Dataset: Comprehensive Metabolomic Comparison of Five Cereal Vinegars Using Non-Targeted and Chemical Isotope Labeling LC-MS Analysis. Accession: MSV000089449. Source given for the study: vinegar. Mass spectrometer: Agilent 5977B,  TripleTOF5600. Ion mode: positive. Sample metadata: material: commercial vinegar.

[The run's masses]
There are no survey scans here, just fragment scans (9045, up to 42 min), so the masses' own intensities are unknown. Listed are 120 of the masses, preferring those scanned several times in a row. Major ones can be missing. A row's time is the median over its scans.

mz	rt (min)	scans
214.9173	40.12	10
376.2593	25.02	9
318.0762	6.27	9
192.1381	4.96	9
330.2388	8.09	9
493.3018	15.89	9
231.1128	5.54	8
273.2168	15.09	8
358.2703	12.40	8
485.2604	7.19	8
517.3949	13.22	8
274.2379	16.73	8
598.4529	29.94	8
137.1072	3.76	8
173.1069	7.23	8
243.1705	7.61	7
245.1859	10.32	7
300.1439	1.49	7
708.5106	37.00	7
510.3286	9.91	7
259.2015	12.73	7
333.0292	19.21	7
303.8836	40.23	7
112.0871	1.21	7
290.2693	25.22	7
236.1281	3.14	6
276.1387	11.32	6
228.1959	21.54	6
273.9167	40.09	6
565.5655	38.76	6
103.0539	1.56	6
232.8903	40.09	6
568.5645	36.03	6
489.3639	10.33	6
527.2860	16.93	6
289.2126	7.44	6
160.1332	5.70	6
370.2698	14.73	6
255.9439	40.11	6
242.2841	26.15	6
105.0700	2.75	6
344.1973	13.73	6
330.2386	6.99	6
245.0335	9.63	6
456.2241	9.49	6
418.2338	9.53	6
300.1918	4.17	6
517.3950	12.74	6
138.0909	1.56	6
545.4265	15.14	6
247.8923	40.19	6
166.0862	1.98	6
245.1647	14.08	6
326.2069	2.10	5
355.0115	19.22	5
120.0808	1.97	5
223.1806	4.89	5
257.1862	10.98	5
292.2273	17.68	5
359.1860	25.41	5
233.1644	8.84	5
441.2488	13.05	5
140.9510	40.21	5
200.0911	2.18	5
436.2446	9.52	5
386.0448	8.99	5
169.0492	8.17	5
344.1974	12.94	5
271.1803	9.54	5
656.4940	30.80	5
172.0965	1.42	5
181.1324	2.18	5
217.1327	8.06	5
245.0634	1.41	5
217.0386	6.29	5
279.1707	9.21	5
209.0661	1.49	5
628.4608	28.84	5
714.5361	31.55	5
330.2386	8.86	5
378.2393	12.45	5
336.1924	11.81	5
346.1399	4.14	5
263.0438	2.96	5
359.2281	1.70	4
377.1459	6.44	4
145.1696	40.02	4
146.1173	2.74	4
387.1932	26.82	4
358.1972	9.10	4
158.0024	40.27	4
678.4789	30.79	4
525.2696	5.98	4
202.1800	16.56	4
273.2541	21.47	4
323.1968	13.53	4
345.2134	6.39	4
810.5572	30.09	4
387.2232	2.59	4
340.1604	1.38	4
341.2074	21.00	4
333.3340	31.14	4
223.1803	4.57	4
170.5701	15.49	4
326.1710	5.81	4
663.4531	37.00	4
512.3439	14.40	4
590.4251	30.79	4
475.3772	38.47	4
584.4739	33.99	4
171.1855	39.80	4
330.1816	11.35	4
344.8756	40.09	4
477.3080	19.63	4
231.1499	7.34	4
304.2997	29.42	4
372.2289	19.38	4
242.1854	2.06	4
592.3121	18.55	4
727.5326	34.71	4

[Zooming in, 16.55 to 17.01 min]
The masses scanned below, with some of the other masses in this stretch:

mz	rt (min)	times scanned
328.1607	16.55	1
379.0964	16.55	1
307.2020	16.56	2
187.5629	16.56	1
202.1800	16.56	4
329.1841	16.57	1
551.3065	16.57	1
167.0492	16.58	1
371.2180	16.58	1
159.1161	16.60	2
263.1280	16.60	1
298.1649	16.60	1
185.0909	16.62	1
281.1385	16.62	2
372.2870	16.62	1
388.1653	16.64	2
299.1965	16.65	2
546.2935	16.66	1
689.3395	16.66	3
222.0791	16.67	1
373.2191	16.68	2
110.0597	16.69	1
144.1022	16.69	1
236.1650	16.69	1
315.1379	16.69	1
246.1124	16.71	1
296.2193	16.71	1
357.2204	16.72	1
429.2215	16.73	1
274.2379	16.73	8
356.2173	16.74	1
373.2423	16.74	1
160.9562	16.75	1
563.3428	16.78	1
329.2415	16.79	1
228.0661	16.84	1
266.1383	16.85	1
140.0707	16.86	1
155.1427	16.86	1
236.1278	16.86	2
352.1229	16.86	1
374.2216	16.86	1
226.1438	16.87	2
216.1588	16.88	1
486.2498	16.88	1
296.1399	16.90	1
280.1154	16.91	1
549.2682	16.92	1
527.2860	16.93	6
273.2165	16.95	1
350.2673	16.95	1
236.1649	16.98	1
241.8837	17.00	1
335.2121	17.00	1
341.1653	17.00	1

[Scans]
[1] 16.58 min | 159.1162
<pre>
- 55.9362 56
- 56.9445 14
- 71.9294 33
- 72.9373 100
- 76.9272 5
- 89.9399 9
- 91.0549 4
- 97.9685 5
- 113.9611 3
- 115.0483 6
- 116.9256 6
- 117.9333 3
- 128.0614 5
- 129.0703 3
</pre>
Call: Best ion formula, uncertain: C12H15+. The call may need more than this one scan. Some main peaks are unassigned, so the spectrum may be mixed.

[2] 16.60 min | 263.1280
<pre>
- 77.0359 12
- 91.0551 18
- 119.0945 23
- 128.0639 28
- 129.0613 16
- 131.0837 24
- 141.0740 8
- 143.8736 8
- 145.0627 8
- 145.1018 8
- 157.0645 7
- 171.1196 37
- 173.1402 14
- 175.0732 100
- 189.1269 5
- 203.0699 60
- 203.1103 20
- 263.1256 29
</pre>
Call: Ion formula C15H19O4+; adduct and structure open. Some main peaks are unassigned, so the spectrum may be mixed.

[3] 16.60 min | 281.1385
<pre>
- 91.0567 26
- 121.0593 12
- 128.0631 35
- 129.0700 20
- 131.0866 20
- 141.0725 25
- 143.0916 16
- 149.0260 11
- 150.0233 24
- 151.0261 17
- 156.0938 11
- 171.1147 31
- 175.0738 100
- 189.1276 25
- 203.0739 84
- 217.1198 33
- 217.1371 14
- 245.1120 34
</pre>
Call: C15H21O5+; most likely C15H20O5 as [M+H]+. No structure assigned. Some main peaks are unassigned, so the spectrum may be mixed.

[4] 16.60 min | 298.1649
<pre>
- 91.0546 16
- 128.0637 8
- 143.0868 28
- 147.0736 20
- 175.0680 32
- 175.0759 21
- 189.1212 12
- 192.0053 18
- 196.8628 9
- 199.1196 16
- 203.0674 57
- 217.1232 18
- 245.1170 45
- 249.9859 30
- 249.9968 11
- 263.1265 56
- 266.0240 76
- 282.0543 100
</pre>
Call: Best ion formula, uncertain: C15H24NO5+. Some main peaks are unassigned, so the spectrum may be mixed.

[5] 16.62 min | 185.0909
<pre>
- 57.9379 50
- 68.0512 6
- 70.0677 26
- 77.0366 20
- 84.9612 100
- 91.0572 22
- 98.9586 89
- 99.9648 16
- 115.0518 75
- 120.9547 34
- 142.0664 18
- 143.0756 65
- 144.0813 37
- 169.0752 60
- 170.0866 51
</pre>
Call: Unassigned.

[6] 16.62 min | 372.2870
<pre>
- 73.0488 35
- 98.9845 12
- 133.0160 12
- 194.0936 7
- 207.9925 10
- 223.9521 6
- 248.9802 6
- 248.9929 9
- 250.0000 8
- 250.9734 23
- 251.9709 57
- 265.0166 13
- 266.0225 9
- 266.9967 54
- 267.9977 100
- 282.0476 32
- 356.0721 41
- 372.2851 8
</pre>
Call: Best ion formula, uncertain: C19H38N3O4+. Some main peaks are unassigned, so the spectrum may be mixed.

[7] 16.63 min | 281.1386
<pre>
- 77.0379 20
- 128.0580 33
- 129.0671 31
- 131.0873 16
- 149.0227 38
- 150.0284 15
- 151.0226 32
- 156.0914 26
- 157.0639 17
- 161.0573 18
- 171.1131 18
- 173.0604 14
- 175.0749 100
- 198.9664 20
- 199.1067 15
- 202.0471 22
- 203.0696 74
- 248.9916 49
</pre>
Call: C15H21O5+; most likely C15H20O5 as [M+H]+. No structure assigned. Some main peaks are unassigned, so the spectrum may be mixed.

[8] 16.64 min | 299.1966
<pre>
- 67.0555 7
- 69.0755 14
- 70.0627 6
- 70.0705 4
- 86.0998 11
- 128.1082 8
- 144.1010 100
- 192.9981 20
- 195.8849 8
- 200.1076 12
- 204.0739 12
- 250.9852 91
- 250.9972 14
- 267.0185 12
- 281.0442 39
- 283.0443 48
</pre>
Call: Best ion formula, uncertain: C15H27N2O4+. Some main peaks are unassigned, so the spectrum may be mixed.

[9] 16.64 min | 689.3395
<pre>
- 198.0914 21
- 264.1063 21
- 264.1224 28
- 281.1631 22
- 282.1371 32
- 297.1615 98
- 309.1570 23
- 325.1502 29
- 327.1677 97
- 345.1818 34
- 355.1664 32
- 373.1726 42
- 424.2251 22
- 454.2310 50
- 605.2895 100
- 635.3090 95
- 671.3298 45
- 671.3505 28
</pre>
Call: Precursor loses H2O to 671.3298, 3 H2O to 635.3090. Candidate ion formulas, none certain: C40H47F2N2O6+, score 0.78; C37H50N2NaO9+, score 0.11. Top candidate: [M+H]+ of C40H46F2N2O6. If C40H47F2N2O6+: assigned product ions: 671.3298 C40H45F2N2O5+, 635.3090 C40H41F2N2O3+, 327.1677 C20H21F2N2+, 325.1502 C20H19F2N2+, 264.1224 C14H18NO4+.

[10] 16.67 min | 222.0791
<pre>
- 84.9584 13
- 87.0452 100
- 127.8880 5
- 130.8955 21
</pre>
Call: Best ion formula, uncertain: C8H16NO4S+.
Peaks:
m/z 87.0452 C4H7O2+

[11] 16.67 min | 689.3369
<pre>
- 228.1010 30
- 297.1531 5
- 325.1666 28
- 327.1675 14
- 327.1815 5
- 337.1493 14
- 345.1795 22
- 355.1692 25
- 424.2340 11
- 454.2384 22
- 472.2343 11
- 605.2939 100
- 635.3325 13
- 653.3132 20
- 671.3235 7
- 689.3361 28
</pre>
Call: Candidate ion formulas, none certain: C38H49N4O6S+, score 0.09.

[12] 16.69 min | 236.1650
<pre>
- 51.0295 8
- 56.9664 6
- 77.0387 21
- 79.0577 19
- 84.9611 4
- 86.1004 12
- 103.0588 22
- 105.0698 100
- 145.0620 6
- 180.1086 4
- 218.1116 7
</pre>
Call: Fragments with one fitting formula: 105.0698 C8H9+, 77.0387 C6H5+. Candidate ion formulas, none certain: C14H22NO2+, score 0.09.

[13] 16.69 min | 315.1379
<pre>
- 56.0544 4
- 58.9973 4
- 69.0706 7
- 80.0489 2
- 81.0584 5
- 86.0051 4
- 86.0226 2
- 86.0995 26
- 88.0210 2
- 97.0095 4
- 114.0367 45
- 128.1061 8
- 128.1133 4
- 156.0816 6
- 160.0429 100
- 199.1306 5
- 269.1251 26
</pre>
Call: Best ion formula, uncertain: C14H23N2O4S+.
Chance of each structure for C14H22N2O4S [M+H]+:
0.46 Penicillin DF, CCCCCC(=O)NC1C(=O)N2C1SC(C)(C)C2C(=O)O
0.54 other
Peaks:
m/z 160.0429 C6H10NO2S+
m/z 156.0816 C11H10N+
m/z 128.1061 C7H14NO+
m/z 114.0367 C5H8NS+
m/z 86.0051 C3H4NS+
m/z 69.0706 C5H9+

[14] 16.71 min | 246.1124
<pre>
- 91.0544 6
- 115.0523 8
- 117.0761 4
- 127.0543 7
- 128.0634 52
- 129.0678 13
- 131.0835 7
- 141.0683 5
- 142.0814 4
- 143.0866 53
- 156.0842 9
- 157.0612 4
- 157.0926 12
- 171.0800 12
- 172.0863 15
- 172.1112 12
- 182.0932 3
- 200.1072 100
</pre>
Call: Ion formula C14H16NO3+; adduct and structure open.
Peaks:
m/z 200.1072 C13H14NO+ (loss of CH2O2)
m/z 172.1112 C12H14N+ (loss of C2H2O3)
m/z 171.0800 C12H11O+ (loss of C2H5NO2)
m/z 143.0866 C11H11+
m/z 128.0634 C10H8+•
m/z 127.0543 C10H7+
m/z 91.0544 C7H7+

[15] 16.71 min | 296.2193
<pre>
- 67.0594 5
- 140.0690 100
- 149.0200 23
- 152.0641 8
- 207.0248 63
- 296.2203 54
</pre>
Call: Best ion formula, uncertain: C15H31NNaO3+.
Peaks:
m/z 296.2203 C15H31NNaO3+ precursor
m/z 140.0690 C5H11NNaO2+

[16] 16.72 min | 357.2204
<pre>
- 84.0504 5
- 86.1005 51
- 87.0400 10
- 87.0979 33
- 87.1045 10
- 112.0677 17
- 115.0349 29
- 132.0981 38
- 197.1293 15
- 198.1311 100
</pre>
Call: Ion formula C17H30N3O5+; adduct and structure open. The selected precursor is its M+1 isotope peak.

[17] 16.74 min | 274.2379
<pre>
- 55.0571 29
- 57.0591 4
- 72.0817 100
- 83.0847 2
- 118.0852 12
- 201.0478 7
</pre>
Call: C15H32NO3+; most likely C15H31NO3 as [M+H]+. No structure assigned. Class: Carboxylic acids and derivatives.
Chance of each structure for C15H31NO3 [M+H]+:
0.16 CC(C)C(N)C(=O)OCCCCCCCCCCO (in silico)
0.84 other
Peaks:
m/z 72.0817 C4H10N+

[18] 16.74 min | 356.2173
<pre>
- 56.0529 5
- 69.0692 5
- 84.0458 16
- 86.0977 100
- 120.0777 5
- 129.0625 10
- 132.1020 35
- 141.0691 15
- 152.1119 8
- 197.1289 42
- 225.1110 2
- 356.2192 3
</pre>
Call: Ion formula C17H30N3O5+; adduct and structure open.
Peaks:
m/z 356.2192 C17H30N3O5+ precursor
m/z 197.1289 C10H17N2O2+
m/z 141.0691 C11H9+
m/z 132.1020 C6H14NO2+
m/z 120.0777 C3H10N3O2+
m/z 86.0977 C5H12N+
m/z 69.0692 C5H9+

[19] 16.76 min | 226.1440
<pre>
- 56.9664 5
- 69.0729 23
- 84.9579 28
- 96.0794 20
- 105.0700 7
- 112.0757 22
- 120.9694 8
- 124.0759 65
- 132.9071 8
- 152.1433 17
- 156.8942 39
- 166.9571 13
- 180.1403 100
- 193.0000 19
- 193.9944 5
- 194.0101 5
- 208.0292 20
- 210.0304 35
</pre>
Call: C12H20NO3+; most likely C12H19NO3 as [M+H]+. No structure assigned.

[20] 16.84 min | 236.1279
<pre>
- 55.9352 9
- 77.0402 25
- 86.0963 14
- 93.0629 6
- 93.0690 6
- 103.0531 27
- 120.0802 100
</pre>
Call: Best ion formula, uncertain: C13H18NO3+. The call may need more than this one scan.
Chance of each structure for C13H17NO3 [M+H]+:
0.30 2-(2-methylpropanoylamino)-3-phenylpropanoic acid, CC(C)C(=O)NC(Cc1ccccc1)C(=O)O
0.70 other
Peaks:
m/z 120.0802 C8H10N+
m/z 93.0690 C7H9+
m/z 86.0963 C5H12N+

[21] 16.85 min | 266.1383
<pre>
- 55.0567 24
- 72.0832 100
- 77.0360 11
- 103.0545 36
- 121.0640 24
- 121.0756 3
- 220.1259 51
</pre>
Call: Ion formula C14H20NO4+; adduct and structure open. This scan alone may not settle the call. Some main peaks are unassigned, so the spectrum may be mixed.

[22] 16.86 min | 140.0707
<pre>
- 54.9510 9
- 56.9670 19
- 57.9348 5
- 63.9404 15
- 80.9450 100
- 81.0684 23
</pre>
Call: Best ion formula, uncertain: C7H10NO2+. Some main peaks are unassigned, so the spectrum may be mixed.

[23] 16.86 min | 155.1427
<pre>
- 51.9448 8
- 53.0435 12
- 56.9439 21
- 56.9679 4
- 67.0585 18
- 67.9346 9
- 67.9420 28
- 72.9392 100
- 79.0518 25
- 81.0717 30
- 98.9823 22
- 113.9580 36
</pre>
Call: C10H19O+; most likely C10H18O as [M+H]+. No structure assigned. Some main peaks are unassigned, so the spectrum may be mixed.

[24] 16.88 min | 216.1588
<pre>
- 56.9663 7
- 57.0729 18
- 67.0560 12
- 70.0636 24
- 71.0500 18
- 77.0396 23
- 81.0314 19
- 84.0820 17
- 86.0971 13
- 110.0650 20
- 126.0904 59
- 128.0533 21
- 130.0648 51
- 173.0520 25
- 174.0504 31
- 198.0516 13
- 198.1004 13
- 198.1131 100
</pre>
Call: C11H22NO3+; most likely C11H21NO3 as [M+H]+. No structure assigned. Some main peaks are unassigned, so the spectrum may be mixed.

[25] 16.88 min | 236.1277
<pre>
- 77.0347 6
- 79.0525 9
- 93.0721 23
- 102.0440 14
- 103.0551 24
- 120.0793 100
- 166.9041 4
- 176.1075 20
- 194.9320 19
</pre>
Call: Best ion formula, uncertain: C13H18NO3+. The call may need more than this one scan.
Chance of each structure for C13H17NO3 [M+H]+:
0.34 2-(2-methylpropanoylamino)-3-phenylpropanoic acid, CC(C)C(=O)NC(Cc1ccccc1)C(=O)O
0.66 other
Peaks:
m/z 176.1075 C11H14NO+ (loss of C2H4O2)
m/z 103.0551 C8H7+

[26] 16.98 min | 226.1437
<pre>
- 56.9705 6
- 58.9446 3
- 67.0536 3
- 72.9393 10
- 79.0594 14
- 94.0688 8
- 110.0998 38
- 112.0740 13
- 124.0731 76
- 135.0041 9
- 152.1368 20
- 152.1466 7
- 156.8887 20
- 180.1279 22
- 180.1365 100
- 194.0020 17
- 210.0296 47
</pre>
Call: Best ion formula, uncertain: C12H20NO3+. The call may need more than this one scan. Some main peaks are unassigned, so the spectrum may be mixed.

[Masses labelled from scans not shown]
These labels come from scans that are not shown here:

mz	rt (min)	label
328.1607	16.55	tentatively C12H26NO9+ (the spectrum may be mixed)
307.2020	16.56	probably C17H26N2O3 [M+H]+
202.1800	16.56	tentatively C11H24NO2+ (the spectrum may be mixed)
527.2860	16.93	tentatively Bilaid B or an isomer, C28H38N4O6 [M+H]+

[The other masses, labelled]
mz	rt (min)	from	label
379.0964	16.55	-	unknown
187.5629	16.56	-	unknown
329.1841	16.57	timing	probably [M+Na]+ of the molecule that gives 307.2020 (C17H26N2O3)
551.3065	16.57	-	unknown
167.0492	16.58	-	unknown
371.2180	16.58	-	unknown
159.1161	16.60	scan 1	tentatively C12H15+ (the spectrum may be mixed)
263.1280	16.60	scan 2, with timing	probably [M+H-H2O]+ of the molecule that gives 281.1385 (C15H20O5)
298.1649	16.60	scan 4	tentatively C15H24NO5+ (the spectrum may be mixed)
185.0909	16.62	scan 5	unknown
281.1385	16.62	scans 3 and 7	probably C15H20O5 [M+H]+ (the spectrum may be mixed)
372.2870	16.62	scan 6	tentatively C19H38N3O4+ (the spectrum may be mixed)
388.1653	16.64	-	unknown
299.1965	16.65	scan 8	tentatively C15H27N2O4+ (the spectrum may be mixed)
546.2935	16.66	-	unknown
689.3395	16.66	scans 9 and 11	unknown
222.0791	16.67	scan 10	tentatively C8H16NO4S+
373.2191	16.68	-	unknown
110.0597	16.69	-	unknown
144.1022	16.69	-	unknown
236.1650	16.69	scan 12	unknown
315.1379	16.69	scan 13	tentatively C14H23N2O4S+
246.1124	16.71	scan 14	C14H16NO3+
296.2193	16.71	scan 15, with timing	probably [M+Na]+ of the molecule that gives 274.2379 (C15H31NO3)
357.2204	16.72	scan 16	perhaps an isotope peak of C17H30N3O5+
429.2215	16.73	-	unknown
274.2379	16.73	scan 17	probably C15H31NO3 [M+H]+
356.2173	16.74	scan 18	C17H30N3O5+
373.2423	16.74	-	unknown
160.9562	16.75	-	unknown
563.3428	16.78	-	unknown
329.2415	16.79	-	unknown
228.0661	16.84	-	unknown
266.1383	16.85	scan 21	probably C14H20NO4+ (the spectrum may be mixed)
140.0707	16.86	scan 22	tentatively C7H10NO2+ (the spectrum may be mixed)
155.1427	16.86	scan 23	probably C10H18O [M+H]+ (the spectrum may be mixed)
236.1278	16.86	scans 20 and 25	tentatively C13H18NO3+
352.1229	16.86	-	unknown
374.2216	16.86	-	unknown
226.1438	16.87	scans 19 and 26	probably C12H19NO3 [M+H]+
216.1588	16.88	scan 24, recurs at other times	probably C11H21NO3 [M+H]+ (the spectrum may be mixed) (perhaps background, or a peak's tail)
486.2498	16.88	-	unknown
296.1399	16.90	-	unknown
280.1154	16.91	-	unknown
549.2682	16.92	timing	probably [M+Na]+ of the molecule that gives 527.2860 (tentatively Bilaid B or an isomer)
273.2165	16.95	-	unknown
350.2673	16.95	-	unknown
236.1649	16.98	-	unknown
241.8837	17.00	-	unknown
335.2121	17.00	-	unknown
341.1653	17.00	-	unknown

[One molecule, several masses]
- At 16.56 min, 2 masses probably come from one molecule, C17H26N2O3: 307.2020 [M+H]+ and 329.1841 [M+Na]+.
- At 16.62 min, 2 masses probably come from one molecule, C15H20O5: 281.1385 [M+H]+ and 263.1280 [M+H-H2O]+.
- At 16.73 min, 2 masses probably come from one molecule, C15H31NO3: 274.2379 [M+H]+ and 296.2193 [M+Na]+.
- At 16.93 min, 2 masses probably come from one molecule, tentatively Bilaid B or an isomer (C28H38N4O6): 527.2860 [M+H]+ and 549.2682 [M+Na]+.